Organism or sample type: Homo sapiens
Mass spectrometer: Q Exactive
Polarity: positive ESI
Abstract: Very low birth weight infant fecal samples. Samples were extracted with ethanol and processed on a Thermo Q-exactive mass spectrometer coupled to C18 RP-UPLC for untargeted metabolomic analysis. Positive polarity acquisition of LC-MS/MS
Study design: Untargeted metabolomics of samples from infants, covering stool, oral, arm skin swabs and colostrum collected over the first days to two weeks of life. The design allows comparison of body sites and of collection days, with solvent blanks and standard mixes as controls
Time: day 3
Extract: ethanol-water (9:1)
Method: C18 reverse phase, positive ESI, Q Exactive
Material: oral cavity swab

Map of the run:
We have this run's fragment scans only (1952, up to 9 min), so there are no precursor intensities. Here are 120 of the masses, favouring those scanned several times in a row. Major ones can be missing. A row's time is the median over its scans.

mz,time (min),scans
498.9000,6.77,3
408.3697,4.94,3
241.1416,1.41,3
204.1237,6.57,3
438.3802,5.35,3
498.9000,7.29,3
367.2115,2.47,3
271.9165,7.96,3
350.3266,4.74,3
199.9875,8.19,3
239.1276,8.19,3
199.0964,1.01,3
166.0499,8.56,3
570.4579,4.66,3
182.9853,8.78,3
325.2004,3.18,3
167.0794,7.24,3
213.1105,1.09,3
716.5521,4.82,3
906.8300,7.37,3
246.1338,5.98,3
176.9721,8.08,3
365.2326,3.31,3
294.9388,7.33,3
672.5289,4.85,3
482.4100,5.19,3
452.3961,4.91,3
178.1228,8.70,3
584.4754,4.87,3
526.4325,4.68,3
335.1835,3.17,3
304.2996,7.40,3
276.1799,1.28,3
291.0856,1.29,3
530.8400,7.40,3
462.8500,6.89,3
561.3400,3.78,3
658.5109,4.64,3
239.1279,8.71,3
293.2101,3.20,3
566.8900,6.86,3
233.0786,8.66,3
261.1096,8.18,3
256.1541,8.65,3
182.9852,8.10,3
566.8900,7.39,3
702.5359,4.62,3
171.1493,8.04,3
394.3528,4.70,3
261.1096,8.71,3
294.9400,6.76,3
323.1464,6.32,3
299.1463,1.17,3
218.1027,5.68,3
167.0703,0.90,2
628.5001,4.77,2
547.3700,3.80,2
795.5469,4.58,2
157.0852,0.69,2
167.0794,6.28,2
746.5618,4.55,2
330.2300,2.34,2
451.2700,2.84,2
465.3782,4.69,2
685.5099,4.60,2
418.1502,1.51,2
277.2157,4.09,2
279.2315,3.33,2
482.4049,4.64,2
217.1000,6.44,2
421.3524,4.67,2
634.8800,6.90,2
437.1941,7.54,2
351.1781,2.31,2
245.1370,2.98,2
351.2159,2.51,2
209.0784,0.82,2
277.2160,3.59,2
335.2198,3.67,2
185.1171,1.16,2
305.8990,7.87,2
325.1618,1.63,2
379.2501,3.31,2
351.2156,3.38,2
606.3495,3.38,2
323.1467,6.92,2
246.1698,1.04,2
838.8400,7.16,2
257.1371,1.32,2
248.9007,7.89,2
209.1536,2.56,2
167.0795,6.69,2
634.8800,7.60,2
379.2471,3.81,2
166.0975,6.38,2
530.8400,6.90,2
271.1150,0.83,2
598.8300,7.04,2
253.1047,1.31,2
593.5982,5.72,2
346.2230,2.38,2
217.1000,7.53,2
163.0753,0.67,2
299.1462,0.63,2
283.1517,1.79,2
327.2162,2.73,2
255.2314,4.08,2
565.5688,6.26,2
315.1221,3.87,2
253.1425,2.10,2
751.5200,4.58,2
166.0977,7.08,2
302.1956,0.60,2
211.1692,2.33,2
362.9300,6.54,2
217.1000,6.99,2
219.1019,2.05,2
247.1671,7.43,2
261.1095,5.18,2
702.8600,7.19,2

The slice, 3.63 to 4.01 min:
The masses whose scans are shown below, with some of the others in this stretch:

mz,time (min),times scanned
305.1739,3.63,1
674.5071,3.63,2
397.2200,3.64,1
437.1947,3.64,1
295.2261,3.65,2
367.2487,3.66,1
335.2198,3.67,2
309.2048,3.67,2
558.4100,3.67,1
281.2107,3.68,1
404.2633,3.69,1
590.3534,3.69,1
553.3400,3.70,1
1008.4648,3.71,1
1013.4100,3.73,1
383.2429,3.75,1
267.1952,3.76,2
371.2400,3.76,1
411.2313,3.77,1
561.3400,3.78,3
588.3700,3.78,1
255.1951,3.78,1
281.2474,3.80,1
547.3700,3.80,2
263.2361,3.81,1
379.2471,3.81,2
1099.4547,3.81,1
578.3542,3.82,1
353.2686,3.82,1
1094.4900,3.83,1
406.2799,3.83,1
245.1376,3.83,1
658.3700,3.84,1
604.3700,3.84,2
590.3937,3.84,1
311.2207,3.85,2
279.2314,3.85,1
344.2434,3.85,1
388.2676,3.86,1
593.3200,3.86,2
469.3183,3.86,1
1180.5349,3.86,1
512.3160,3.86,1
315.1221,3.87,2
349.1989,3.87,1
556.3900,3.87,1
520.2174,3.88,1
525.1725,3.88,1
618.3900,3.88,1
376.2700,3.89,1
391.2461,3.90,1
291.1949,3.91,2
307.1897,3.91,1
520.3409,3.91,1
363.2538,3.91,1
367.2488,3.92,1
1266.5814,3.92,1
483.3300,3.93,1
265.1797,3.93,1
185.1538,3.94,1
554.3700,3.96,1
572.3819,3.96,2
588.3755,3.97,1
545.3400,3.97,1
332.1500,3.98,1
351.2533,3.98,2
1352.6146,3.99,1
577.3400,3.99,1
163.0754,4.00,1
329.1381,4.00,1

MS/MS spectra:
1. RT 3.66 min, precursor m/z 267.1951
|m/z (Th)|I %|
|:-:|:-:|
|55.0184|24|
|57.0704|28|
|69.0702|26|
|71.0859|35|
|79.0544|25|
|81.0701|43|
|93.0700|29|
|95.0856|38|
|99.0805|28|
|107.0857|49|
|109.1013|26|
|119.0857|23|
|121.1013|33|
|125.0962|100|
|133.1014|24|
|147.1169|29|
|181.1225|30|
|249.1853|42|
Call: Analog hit: FA 18:3;O | [M+H]+ | delta -28.0313 | -C2H4. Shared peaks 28, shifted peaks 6. Ion C16H27O3+, neutral C16H26O3. Probably C2H4 fewer (chain two carbons shorter); the site is not known. The link is tentative.
Peaks: 249.1853: C16H25O2+ (loss of H2O); 147.1169: C11H15+ (loss of C5H12O3); 133.1014: C10H13+ (loss of C6H14O3); 125.0962: C8H13O+ (loss of C8H14O2); 121.1013: C9H13+ (loss of C7H14O3); 119.0857: C9H11+ (loss of C7H16O3); 109.1013: C8H13+ (loss of C8H14O3); 107.0857: C8H11+ (loss of C8H16O3); 99.0805: C6H11O+ (loss of C10H16O2); 95.0856: C7H11+ (loss of C9H16O3); 93.0700: C7H9+ (loss of C9H18O3); 81.0701: C6H9+ (loss of C10H18O3); 79.0544: C6H7+ (loss of C10H20O3); 71.0859: C5H11+ (loss of C11H16O3); 69.0702: C5H9+ (loss of C11H18O3); 57.0704: C4H9+; 55.0184: C3H3O+

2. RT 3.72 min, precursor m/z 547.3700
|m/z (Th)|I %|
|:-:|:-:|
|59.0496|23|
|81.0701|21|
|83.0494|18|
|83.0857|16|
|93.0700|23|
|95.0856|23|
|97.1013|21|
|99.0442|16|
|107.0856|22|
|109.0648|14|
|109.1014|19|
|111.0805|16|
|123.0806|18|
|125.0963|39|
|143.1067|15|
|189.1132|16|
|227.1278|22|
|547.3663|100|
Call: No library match. Formula: undetermined. Low-mass fragments fit 125.0963 C8H13O+, 111.0805 C7H11O+, 109.1014 C8H13+, 107.0856 C8H11+, 99.0442 C5H7O2+, 97.1013 C7H13+, 95.0856 C7H11+, 93.0700 C7H9+, 83.0857 C6H11+, 83.0494 C5H7O+, 81.0701 C6H9+, 59.0496 C3H7O+.

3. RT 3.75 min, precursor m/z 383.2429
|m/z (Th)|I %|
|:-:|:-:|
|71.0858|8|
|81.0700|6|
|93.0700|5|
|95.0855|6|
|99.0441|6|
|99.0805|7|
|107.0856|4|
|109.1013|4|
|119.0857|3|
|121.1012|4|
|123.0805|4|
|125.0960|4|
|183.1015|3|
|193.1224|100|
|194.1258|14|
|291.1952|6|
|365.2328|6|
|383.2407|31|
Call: Best ion formula, uncertain: C21H35O6+. (p = 0.78).
Peaks: 383.2407: C21H35O6+ (precursor); 365.2328: C21H33O5+ (loss of H2O); 291.1952: C18H27O3+ (loss of C3H8O3); 193.1224: C12H17O2+ (loss of C9H18O4); 109.1013: C8H13+; 107.0856: C8H11+; 99.0805: C6H11O+; 99.0441: C5H7O2+; 95.0855: C7H11+; 93.0700: C7H9+; 81.0700: C6H9+; 71.0858: C5H11+

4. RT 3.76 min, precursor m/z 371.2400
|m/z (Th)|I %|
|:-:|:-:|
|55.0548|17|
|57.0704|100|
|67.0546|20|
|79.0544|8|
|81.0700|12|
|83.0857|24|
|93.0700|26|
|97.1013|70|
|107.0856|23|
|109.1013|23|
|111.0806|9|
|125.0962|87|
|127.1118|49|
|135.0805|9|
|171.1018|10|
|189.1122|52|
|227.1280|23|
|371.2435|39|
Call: Best ion formula, uncertain: C20H35O6+. (p = 0.88).
Peaks: 371.2435: C20H35O6+ (precursor); 227.1280: C12H19O4+ (loss of C8H16O2); 189.1122: C9H17O4+ (loss of C11H18O2); 171.1018: C9H15O3+; 135.0805: C9H11O+; 127.1118: C8H15O+; 125.0962: C8H13O+; 111.0806: C7H11O+; 109.1013: C8H13+; 107.0856: C8H11+; 97.1013: C7H13+; 93.0700: C7H9+; 83.0857: C6H11+; 81.0700: C6H9+; 79.0544: C6H7+; 67.0546: C5H7+; 57.0704: C4H9+; 55.0548: C4H7+

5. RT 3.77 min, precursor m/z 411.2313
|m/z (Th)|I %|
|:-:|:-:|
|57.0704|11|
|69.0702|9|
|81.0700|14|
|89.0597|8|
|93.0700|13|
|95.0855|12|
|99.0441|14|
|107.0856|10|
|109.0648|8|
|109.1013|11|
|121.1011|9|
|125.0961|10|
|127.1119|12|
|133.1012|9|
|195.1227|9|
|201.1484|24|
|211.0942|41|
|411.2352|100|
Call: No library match. Formula: undetermined. Low-mass fragments fit 133.1012 C10H13+, 127.1119 C8H15O+, 125.0961 C8H13O+, 121.1011 C9H13+, 109.1013 C8H13+, 109.0648 C7H9O+, 107.0856 C8H11+, 99.0441 C5H7O2+, 95.0855 C7H11+, 93.0700 C7H9+, 89.0597 C4H9O2+, 81.0700 C6H9+, 69.0702 C5H9+, 57.0704 C4H9+.

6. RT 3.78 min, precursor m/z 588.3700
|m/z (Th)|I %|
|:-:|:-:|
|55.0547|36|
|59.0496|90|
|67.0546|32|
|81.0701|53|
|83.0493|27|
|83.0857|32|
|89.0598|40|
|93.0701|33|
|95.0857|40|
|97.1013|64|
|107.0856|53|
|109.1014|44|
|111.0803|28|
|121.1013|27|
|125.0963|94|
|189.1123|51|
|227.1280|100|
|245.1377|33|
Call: C30H54NO10+; most likely C30H50O10 as [M+NH4]+. No structure assigned. (p = 0.86).
Peaks: 245.1377: C12H21O5+; 227.1280: C12H19O4+; 189.1123: C9H17O4+; 125.0963: C8H13O+; 121.1013: C9H13+; 111.0803: C7H11O+; 109.1014: C8H13+; 107.0856: C8H11+; 97.1013: C7H13+; 95.0857: C7H11+; 93.0701: C7H9+; 89.0598: C4H9O2+; 83.0857: C6H11+; 83.0493: C5H7O+; 81.0701: C6H9+; 67.0546: C5H7+; 59.0496: C3H7O+; 55.0547: C4H7+

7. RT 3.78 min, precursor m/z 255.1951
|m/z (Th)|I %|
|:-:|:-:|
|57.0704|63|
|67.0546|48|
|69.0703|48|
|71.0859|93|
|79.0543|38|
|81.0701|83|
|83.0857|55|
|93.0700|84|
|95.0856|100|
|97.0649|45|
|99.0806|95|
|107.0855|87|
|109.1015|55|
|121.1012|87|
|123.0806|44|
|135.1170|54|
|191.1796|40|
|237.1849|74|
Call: Level 3: related to the [M+H-H2O]+ ion of 8-hydroxy-8-(3-octyloxiran-2-yl)octanoic acid, CCCCCCCCC1OC1C(O)CCCCCCC(=O)O, with -C3H6 (-42.0470 Da). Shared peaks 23, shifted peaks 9. That gives C15H27O3+. The formula is firmer than the structure.
Peaks: 237.1849: C15H25O2+ (loss of H2O); 191.1796: C14H23+ (loss of CH2O2 + H2O); 135.1170: C10H15+ (loss of C5H12O3); 121.1012: C9H13+ (loss of C6H14O3); 109.1015: C8H13+ (loss of C7H14O3); 107.0855: C8H11+ (loss of C7H16O3); 99.0806: C6H11O+ (loss of C9H16O2); 97.0649: C6H9O+ (loss of C9H18O2); 95.0856: C7H11+ (loss of C8H16O3); 93.0700: C7H9+ (loss of C8H18O3); 83.0857: C6H11+ (loss of C9H16O3); 81.0701: C6H9+ (loss of C9H18O3); 79.0543: C6H7+ (loss of C9H20O3); 71.0859: C5H11+ (loss of C10H16O3); 69.0703: C5H9+ (loss of C10H18O3); 67.0546: C5H7+ (loss of C10H20O3); 57.0704: C4H9+ (loss of C11H18O3)

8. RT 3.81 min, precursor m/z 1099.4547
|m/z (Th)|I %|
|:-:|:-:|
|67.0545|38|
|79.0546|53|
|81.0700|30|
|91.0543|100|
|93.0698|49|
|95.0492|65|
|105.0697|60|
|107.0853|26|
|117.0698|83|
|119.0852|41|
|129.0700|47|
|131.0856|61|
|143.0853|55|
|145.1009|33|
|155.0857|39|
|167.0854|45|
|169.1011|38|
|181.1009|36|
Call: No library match. Formula: undetermined. Low-mass fragments fit 169.1011 C13H13+, 155.0857 C12H11+, 145.1009 C11H13+, 143.0853 C11H11+, 131.0856 C10H11+, 129.0700 C10H9+, 119.0852 C9H11+, 117.0698 C9H9+, 107.0853 C8H11+, 105.0697 C8H9+, 95.0492 C6H7O+, 93.0698 C7H9+, 91.0543 C7H7+, 81.0700 C6H9+, 79.0546 C6H7+, 67.0545 C5H7+.

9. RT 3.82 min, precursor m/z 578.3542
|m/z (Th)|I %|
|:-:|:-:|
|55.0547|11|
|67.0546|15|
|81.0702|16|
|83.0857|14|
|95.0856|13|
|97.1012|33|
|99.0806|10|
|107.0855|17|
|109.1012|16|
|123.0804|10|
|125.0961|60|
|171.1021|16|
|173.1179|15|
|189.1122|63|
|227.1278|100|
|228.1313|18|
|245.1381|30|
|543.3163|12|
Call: Best ion formula, uncertain: C28H52NO11+. (p = 0.57).
Peaks: 543.3163: C28H47O10+ (loss of H2O + NH3); 245.1381: C12H21O5+; 227.1278: C12H19O4+; 189.1122: C9H17O4+; 173.1179: C9H17O3+; 171.1021: C9H15O3+; 125.0961: C8H13O+; 109.1012: C8H13+; 107.0855: C8H11+; 99.0806: C6H11O+; 97.1012: C7H13+; 95.0856: C7H11+; 83.0857: C6H11+; 81.0702: C6H9+; 67.0546: C5H7+; 55.0547: C4H7+

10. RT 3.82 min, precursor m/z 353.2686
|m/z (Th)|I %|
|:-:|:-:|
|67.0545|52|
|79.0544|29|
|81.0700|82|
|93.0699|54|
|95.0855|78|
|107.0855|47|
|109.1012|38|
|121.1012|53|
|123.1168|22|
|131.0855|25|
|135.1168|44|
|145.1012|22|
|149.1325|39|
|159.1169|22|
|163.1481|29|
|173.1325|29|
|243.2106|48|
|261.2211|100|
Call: Tentatively the lipid MG 18:3 (C21H36O4, [M+H]+). (p = 0.57).
Peaks: 261.2211: C18H29O+ (loss of C3H8O3); 243.2106: C18H27+; 173.1325: C13H17+; 163.1481: C12H19+ (loss of C9H18O4); 159.1169: C12H15+; 149.1325: C11H17+; 145.1012: C11H13+; 135.1168: C10H15+; 131.0855: C10H11+; 123.1168: C9H15+; 121.1012: C9H13+; 109.1012: C8H13+; 107.0855: C8H11+; 95.0855: C7H11+; 93.0699: C7H9+; 81.0700: C6H9+; 79.0544: C6H7+; 67.0545: C5H7+

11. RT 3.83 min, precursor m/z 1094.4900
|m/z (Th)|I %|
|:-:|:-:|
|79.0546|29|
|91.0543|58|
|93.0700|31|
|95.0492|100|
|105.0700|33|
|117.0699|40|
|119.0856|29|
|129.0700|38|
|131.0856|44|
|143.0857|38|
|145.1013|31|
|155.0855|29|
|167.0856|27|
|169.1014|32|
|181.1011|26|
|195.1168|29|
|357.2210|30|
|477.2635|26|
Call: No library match. Formula: undetermined. Low-mass fragments fit 169.1014 C13H13+, 155.0855 C12H11+, 145.1013 C11H13+, 143.0857 C11H11+, 131.0856 C10H11+, 129.0700 C10H9+, 119.0856 C9H11+, 117.0699 C9H9+, 105.0700 C8H9+, 95.0492 C6H7O+, 93.0700 C7H9+, 91.0543 C7H7+, 79.0546 C6H7+.

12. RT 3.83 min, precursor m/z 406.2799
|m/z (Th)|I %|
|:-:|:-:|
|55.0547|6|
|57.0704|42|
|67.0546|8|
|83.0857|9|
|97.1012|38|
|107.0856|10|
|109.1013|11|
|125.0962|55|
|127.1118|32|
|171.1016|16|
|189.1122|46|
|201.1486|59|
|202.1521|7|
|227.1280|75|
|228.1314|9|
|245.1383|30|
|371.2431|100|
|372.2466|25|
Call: Best ion formula, uncertain: C20H40NO7+.
Peaks: 371.2431: C20H35O6+ (loss of H2O + NH3); 245.1383: C12H21O5+ (loss of C8H19NO2); 201.1486: C11H21O3+; 189.1122: C9H17O4+; 171.1016: C9H15O3+; 127.1118: C8H15O+; 125.0962: C8H13O+; 109.1013: C8H13+; 107.0856: C8H11+; 97.1012: C7H13+; 83.0857: C6H11+; 67.0546: C5H7+; 57.0704: C4H9+; 55.0547: C4H7+

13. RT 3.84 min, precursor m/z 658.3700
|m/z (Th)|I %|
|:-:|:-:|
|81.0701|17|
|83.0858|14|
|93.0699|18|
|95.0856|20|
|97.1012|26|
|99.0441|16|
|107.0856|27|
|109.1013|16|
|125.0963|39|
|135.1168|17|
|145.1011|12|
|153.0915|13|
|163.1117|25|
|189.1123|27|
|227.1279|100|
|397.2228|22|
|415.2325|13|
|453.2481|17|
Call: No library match. Candidate ion formulas, none certain: C33H57NO10P+, score 0.13. Low-mass fragments fit 145.1011 C11H13+, 135.1168 C10H15+, 125.0963 C8H13O+, 109.1013 C8H13+, 107.0856 C8H11+, 99.0441 C5H7O2+, 97.1012 C7H13+, 95.0856 C7H11+, 93.0699 C7H9+, 83.0858 C6H11+, 81.0701 C6H9+.

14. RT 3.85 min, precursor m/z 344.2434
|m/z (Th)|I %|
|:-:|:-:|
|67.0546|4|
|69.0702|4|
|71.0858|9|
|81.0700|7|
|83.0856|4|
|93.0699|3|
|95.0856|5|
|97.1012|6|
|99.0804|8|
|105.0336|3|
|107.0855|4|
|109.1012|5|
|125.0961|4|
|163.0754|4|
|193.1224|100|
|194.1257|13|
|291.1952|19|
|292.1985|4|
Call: Best ion formula, uncertain: C18H34NO5+. Some main peaks are unassigned, so the spectrum may be mixed.

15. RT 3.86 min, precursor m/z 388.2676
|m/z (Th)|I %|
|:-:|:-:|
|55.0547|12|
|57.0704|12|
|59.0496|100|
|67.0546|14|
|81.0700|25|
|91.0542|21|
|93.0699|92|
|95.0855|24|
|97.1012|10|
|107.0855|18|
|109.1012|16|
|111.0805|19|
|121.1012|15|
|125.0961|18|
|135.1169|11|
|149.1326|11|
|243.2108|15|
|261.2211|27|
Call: C20H38NO6+; most likely C20H34O6 as [M+NH4]+. No structure assigned. (p = 0.81).
Peaks: 261.2211: C18H29O+; 243.2108: C18H27+; 149.1326: C11H17+; 135.1169: C10H15+; 125.0961: C8H13O+; 121.1012: C9H13+; 111.0805: C7H11O+; 109.1012: C8H13+; 107.0855: C8H11+; 97.1012: C7H13+; 95.0855: C7H11+; 93.0699: C7H9+; 91.0542: C7H7+; 81.0700: C6H9+; 67.0546: C5H7+; 59.0496: C3H7O+; 57.0704: C4H9+; 55.0547: C4H7+
Possible structures for C20H34O6 [M+NH4]+ (probability): C=C1CC(C)C(O)C(C)C(O)C(C)C(=O)OC(C)C(C)C(O)C(C)C1=O (10%); CCC1OC(=O)C(C)C(=O)C(C)C(O)C(C)CCC(=O)C(C)C(O)C1C (7%); something else (83%)

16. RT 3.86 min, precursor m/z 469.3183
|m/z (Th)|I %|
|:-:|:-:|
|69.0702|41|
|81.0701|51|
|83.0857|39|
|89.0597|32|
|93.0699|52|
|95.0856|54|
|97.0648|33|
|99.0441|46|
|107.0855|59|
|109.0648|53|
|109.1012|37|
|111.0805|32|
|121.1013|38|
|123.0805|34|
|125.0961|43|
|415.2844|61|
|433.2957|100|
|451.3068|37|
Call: Best ion formula, uncertain: C23H49O7S+. A better scan would help confirm this. (p = 0.73).
Peaks: 451.3068: C23H47O6S+ (loss of H2O); 125.0961: C8H13O+; 121.1013: C9H13+; 111.0805: C7H11O+; 109.1012: C8H13+; 109.0648: C7H9O+; 107.0855: C8H11+; 99.0441: C5H7O2+; 97.0648: C6H9O+; 95.0856: C7H11+; 93.0699: C7H9+; 89.0597: C4H9O2+; 83.0857: C6H11+; 81.0701: C6H9+; 69.0702: C5H9+
Possible structures for C23H48O7S [M+H]+ (probability): OCCOCCOCCOCCOCCOCCOCCCCCCCCCCCS (30%); CCCCCCCCCCC(S)OCCOCCOCCOCCOCCOCCO (3%); something else (67%)

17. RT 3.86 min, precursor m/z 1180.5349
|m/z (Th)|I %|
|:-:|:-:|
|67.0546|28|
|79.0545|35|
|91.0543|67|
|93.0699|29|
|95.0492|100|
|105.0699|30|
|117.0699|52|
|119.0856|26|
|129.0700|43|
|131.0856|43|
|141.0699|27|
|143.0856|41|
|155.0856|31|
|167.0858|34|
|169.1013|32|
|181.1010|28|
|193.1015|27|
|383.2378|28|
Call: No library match. Formula: undetermined. Low-mass fragments fit 169.1013 C13H13+, 155.0856 C12H11+, 143.0856 C11H11+, 141.0699 C11H9+, 131.0856 C10H11+, 129.0700 C10H9+, 119.0856 C9H11+, 117.0699 C9H9+, 105.0699 C8H9+, 95.0492 C6H7O+, 93.0699 C7H9+, 91.0543 C7H7+, 79.0545 C6H7+, 67.0546 C5H7+.

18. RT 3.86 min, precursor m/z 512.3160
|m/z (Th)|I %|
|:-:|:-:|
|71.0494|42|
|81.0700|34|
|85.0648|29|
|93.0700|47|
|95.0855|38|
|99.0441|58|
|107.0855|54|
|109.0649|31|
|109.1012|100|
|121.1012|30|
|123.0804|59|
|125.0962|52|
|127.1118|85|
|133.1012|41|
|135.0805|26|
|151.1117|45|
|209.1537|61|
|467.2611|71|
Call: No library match. Formula: undetermined. Low-mass fragments fit 135.0805 C9H11O+, 133.1012 C10H13+, 127.1118 C8H15O+, 125.0962 C8H13O+, 121.1012 C9H13+, 109.1012 C8H13+, 109.0649 C7H9O+, 107.0855 C8H11+, 99.0441 C5H7O2+, 95.0855 C7H11+, 93.0700 C7H9+, 85.0648 C5H9O+, 81.0700 C6H9+, 71.0494 C4H7O+.

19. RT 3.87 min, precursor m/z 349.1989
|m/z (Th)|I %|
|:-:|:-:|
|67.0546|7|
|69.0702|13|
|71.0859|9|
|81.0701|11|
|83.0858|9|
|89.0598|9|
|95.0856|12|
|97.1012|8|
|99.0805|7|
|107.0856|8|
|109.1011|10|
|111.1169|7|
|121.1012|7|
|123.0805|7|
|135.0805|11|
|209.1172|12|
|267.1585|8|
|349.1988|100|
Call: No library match. Candidate ion formulas, none certain: C18H30NaO5+, score 0.23. Low-mass fragments fit 135.0805 C9H11O+, 121.1012 C9H13+, 111.1169 C8H15+, 109.1011 C8H13+, 107.0856 C8H11+, 99.0805 C6H11O+, 97.1012 C7H13+, 95.0856 C7H11+, 89.0598 C4H9O2+, 83.0858 C6H11+, 81.0701 C6H9+, 71.0859 C5H11+, 69.0702 C5H9+, 67.0546 C5H7+.

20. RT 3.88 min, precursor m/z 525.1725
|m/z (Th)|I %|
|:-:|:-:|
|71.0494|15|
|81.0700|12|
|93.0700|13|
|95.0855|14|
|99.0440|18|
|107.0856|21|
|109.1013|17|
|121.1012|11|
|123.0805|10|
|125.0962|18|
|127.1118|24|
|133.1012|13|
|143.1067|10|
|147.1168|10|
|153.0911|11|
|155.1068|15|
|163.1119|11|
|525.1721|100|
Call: C26H30NaO10+; most likely C26H30O10 as [M+Na]+. No structure assigned. Another ion of the same compound would help confirm this. (p = 0.73).
Peaks: 525.1721: C26H30NaO10+ (precursor); 163.1119: C11H15O+; 155.1068: C9H15O2+; 153.0911: C9H13O2+; 147.1168: C11H15+; 143.1067: C8H15O2+; 133.1012: C10H13+; 127.1118: C8H15O+; 125.0962: C8H13O+; 121.1012: C9H13+; 109.1013: C8H13+; 107.0856: C8H11+; 99.0440: C5H7O2+; 95.0855: C7H11+; 93.0700: C7H9+; 81.0700: C6H9+; 71.0494: C4H7O+

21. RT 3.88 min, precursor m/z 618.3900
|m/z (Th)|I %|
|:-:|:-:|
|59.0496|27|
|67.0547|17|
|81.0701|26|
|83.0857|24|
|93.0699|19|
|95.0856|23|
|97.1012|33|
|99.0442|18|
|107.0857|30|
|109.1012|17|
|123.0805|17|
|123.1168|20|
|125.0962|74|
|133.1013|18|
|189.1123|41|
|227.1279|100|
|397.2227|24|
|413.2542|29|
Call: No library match. Formula: undetermined. Low-mass fragments fit 133.1013 C10H13+, 125.0962 C8H13O+, 123.1168 C9H15+, 109.1012 C8H13+, 107.0857 C8H11+, 99.0442 C5H7O2+, 97.1012 C7H13+, 95.0856 C7H11+, 93.0699 C7H9+, 83.0857 C6H11+, 81.0701 C6H9+, 67.0547 C5H7+, 59.0496 C3H7O+.

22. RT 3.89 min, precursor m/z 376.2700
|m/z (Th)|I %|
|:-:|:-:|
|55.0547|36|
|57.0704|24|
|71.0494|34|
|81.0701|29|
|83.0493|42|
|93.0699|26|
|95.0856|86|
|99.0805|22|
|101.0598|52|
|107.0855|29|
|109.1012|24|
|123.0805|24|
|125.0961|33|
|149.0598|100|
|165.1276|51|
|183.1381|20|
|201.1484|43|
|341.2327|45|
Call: C19H38NO6+; most likely C19H34O6 as [M+NH4]+. No structure assigned. (p = 0.81).
Peaks: 341.2327: C19H33O5+ (loss of H2O + NH3); 201.1484: C11H21O3+ (loss of C8H17NO3); 183.1381: C11H19O2+ (loss of C8H19NO4); 165.1276: C11H17O+; 149.0598: C9H9O2+; 125.0961: C8H13O+; 109.1012: C8H13+; 107.0855: C8H11+; 101.0598: C5H9O2+; 99.0805: C6H11O+; 95.0856: C7H11+; 93.0699: C7H9+; 83.0493: C5H7O+; 81.0701: C6H9+; 71.0494: C4H7O+; 57.0704: C4H9+; 55.0547: C4H7+

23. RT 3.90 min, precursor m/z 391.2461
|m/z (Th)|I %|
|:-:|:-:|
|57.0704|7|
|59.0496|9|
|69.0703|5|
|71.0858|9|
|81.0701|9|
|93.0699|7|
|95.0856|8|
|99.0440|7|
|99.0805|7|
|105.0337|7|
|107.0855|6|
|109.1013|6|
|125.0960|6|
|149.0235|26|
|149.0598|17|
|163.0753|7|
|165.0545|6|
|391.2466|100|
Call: C21H36NaO5+; most likely C21H36O5 as [M+Na]+. No structure assigned. A better scan would help confirm this. (p = 0.87).
Peaks: 391.2466: C21H36NaO5+ (precursor); 165.0545: C9H9O3+; 163.0753: C10H11O2+; 149.0598: C9H9O2+; 149.0235: C8H5O3+; 125.0960: C8H13O+; 109.1013: C8H13+; 107.0855: C8H11+; 105.0337: C7H5O+; 99.0805: C6H11O+; 99.0440: C5H7O2+; 95.0856: C7H11+; 93.0699: C7H9+; 81.0701: C6H9+; 71.0858: C5H11+; 69.0703: C5H9+; 59.0496: C3H7O+; 57.0704: C4H9+

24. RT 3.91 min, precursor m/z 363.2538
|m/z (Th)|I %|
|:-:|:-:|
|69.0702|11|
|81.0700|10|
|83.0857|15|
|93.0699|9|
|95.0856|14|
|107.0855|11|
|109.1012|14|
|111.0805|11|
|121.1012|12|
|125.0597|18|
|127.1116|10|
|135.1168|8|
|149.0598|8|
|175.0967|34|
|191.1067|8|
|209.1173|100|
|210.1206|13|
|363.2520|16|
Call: The ion is C22H35O4+. (p = 1.00).
Peaks: 363.2520: C22H35O4+ (precursor); 209.1173: C12H17O3+ (loss of C10H18O); 191.1067: C12H15O2+ (loss of C10H20O2); 175.0967: C8H15O4+ (loss of C14H20); 149.0598: C9H9O2+; 135.1168: C10H15+; 127.1116: C8H15O+; 125.0597: C7H9O2+; 121.1012: C9H13+; 111.0805: C7H11O+; 109.1012: C8H13+; 107.0855: C8H11+; 95.0856: C7H11+; 93.0699: C7H9+; 83.0857: C6H11+; 81.0700: C6H9+; 69.0702: C5H9+

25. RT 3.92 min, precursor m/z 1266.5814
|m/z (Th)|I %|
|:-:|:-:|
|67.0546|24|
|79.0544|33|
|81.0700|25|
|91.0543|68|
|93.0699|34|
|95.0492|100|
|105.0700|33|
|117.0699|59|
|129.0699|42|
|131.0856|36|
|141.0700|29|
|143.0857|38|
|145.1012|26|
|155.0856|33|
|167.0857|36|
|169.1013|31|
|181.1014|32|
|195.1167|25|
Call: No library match. Formula: undetermined. Low-mass fragments fit 169.1013 C13H13+, 155.0856 C12H11+, 145.1012 C11H13+, 143.0857 C11H11+, 141.0700 C11H9+, 131.0856 C10H11+, 129.0699 C10H9+, 117.0699 C9H9+, 105.0700 C8H9+, 95.0492 C6H7O+, 93.0699 C7H9+, 91.0543 C7H7+, 81.0700 C6H9+, 79.0544 C6H7+, 67.0546 C5H7+.

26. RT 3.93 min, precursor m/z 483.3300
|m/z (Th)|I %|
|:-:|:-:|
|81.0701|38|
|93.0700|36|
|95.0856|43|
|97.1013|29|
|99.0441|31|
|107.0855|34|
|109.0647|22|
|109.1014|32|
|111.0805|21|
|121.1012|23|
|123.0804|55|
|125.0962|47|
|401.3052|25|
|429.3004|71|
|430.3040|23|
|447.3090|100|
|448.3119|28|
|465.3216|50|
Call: The ion is C27H47O7+. (p = 0.98).
Peaks: 465.3216: C27H45O6+ (loss of H2O); 447.3090: C27H43O5+ (loss of 2 H2O); 429.3004: C27H41O4+ (loss of 3 H2O); 401.3052: C26H41O3+; 125.0962: C8H13O+; 121.1012: C9H13+; 111.0805: C7H11O+; 109.1014: C8H13+; 109.0647: C7H9O+; 107.0855: C8H11+; 99.0441: C5H7O2+; 97.1013: C7H13+; 95.0856: C7H11+; 93.0700: C7H9+; 81.0701: C6H9+

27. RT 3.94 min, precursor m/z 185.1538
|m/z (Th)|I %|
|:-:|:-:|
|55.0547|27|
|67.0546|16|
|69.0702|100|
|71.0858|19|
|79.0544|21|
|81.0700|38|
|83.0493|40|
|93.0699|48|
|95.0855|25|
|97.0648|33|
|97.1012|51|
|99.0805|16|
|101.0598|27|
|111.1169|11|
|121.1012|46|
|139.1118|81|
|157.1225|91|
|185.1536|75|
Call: The ion is C11H21O2+. (p = 0.99).
Peaks: 185.1536: C11H21O2+ (precursor); 157.1225: C9H17O2+ (loss of C2H4); 139.1118: C9H15O+ (loss of C2H6O); 121.1012: C9H13+; 111.1169: C8H15+ (loss of C3H6O2); 101.0598: C5H9O2+ (loss of C6H12); 99.0805: C6H11O+ (loss of C5H10O); 97.1012: C7H13+ (loss of C4H8O2); 97.0648: C6H9O+ (loss of C5H12O); 95.0855: C7H11+ (loss of C4H10O2); 93.0699: C7H9+; 83.0493: C5H7O+ (loss of C6H14O); 81.0700: C6H9+ (loss of C5H12O2); 79.0544: C6H7+; 71.0858: C5H11+ (loss of C6H10O2); 69.0702: C5H9+ (loss of C6H12O2); 67.0546: C5H7+ (loss of C6H14O2); 55.0547: C4H7+ (loss of C7H14O2)

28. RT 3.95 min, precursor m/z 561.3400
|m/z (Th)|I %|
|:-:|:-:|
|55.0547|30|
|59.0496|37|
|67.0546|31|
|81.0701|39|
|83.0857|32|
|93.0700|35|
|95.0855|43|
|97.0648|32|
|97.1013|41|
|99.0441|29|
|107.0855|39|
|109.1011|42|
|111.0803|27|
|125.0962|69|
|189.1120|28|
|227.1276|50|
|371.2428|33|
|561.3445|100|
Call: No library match. Candidate ion formulas, none certain: C32H49O8+, score 0.27. Low-mass fragments fit 125.0962 C8H13O+, 109.1011 C8H13+, 107.0855 C8H11+, 99.0441 C5H7O2+, 97.1013 C7H13+, 97.0648 C6H9O+, 95.0855 C7H11+, 93.0700 C7H9+, 83.0857 C6H11+, 81.0701 C6H9+, 67.0546 C5H7+, 59.0496 C3H7O+, 55.0547 C4H7+.

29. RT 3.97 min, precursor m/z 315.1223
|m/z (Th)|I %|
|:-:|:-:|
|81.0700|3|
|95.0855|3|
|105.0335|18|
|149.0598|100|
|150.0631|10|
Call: Likely Diethylene glycol dibenzoate, O=C(OCCOCCOC(=O)c1ccccc1)c1ccccc1 (C18H18O5, [M+H]+). (p = 0.84).
Peaks: 149.0598: C9H9O2+ (*CCOC(=O)c1ccccc1); 105.0335: C7H5O+ benzoyl
Possible structures for C18H18O5 [M+H]+ (probability): Diethylene glycol dibenzoate, O=C(OCCOCCOC(=O)c1ccccc1)c1ccccc1 (84%); something else (16%)

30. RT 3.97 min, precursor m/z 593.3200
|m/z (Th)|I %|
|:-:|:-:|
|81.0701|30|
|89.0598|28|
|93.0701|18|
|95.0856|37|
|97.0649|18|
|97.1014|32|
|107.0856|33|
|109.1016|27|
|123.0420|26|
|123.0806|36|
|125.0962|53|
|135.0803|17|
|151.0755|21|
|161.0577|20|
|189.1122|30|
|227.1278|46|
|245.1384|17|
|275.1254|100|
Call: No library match. Formula: undetermined. Low-mass fragments fit 125.0962 C8H13O+, 109.1016 C8H13+, 107.0856 C8H11+, 97.1014 C7H13+, 97.0649 C6H9O+, 95.0856 C7H11+, 93.0701 C7H9+, 89.0598 C4H9O2+, 81.0701 C6H9+.

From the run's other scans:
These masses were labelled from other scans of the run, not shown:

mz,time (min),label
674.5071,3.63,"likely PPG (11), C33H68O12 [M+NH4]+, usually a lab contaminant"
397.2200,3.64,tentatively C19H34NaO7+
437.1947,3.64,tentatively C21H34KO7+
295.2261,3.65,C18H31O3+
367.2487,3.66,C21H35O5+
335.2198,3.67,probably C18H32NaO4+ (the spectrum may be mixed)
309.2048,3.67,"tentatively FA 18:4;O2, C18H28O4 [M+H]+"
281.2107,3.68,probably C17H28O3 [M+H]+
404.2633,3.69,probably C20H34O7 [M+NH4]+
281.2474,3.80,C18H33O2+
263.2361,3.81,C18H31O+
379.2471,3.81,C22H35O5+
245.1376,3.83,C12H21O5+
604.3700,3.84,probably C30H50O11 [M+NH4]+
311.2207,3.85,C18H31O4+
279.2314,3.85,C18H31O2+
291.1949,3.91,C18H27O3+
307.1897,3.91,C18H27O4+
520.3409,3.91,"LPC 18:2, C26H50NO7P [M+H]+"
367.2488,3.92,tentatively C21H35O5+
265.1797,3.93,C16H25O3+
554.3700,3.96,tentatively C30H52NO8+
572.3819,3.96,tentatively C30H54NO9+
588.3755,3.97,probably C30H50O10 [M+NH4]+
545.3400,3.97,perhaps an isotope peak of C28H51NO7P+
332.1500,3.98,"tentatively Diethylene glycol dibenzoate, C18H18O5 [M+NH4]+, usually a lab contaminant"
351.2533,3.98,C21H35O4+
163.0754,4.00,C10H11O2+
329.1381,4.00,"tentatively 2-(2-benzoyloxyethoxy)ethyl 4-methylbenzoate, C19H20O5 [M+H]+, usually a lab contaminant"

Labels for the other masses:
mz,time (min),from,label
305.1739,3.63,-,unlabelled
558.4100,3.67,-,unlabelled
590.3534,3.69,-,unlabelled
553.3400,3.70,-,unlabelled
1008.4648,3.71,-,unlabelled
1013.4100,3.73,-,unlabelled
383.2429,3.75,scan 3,tentatively C21H35O6+
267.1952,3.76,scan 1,probably C16H26O3 [M+H]+
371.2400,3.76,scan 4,tentatively C20H35O6+
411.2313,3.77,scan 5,unlabelled
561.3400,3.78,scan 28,unlabelled
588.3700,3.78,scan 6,probably C30H50O10 [M+NH4]+
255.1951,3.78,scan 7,C15H27O3+
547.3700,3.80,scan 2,unlabelled
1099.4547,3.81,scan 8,unlabelled
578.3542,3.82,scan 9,tentatively C28H52NO11+
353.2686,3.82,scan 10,"tentatively MG 18:3, C21H36O4 [M+H]+"
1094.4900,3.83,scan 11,unlabelled
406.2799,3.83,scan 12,tentatively C20H40NO7+
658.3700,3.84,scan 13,unlabelled
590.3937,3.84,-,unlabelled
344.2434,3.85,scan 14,tentatively C18H34NO5+ (the spectrum may be mixed)
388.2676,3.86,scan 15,probably C20H34O6 [M+NH4]+
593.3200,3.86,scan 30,unlabelled
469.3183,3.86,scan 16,tentatively C23H49O7S+
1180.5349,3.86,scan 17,unlabelled
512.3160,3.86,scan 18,unlabelled
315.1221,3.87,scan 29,"likely Diethylene glycol dibenzoate, C18H18O5 [M+H]+, usually a lab contaminant"
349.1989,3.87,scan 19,unlabelled
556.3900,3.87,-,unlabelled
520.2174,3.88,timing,probably [M+NH4]+ of the molecule that gives 525.1725 (C26H30O10)
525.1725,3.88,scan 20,probably C26H30O10 [M+Na]+
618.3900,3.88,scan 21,unlabelled
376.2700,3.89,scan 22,probably C19H34O6 [M+NH4]+
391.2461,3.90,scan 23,probably C21H36O5 [M+Na]+
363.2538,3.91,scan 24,C22H35O4+
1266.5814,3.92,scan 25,unlabelled
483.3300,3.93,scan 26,C27H47O7+
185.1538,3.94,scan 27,C11H21O2+
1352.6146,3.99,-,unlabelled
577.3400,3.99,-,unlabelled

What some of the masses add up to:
- At 3.88 min, 2 masses probably come from one molecule, C26H30O10: 525.1725 [M+Na]+ and 520.2174 [M+NH4]+.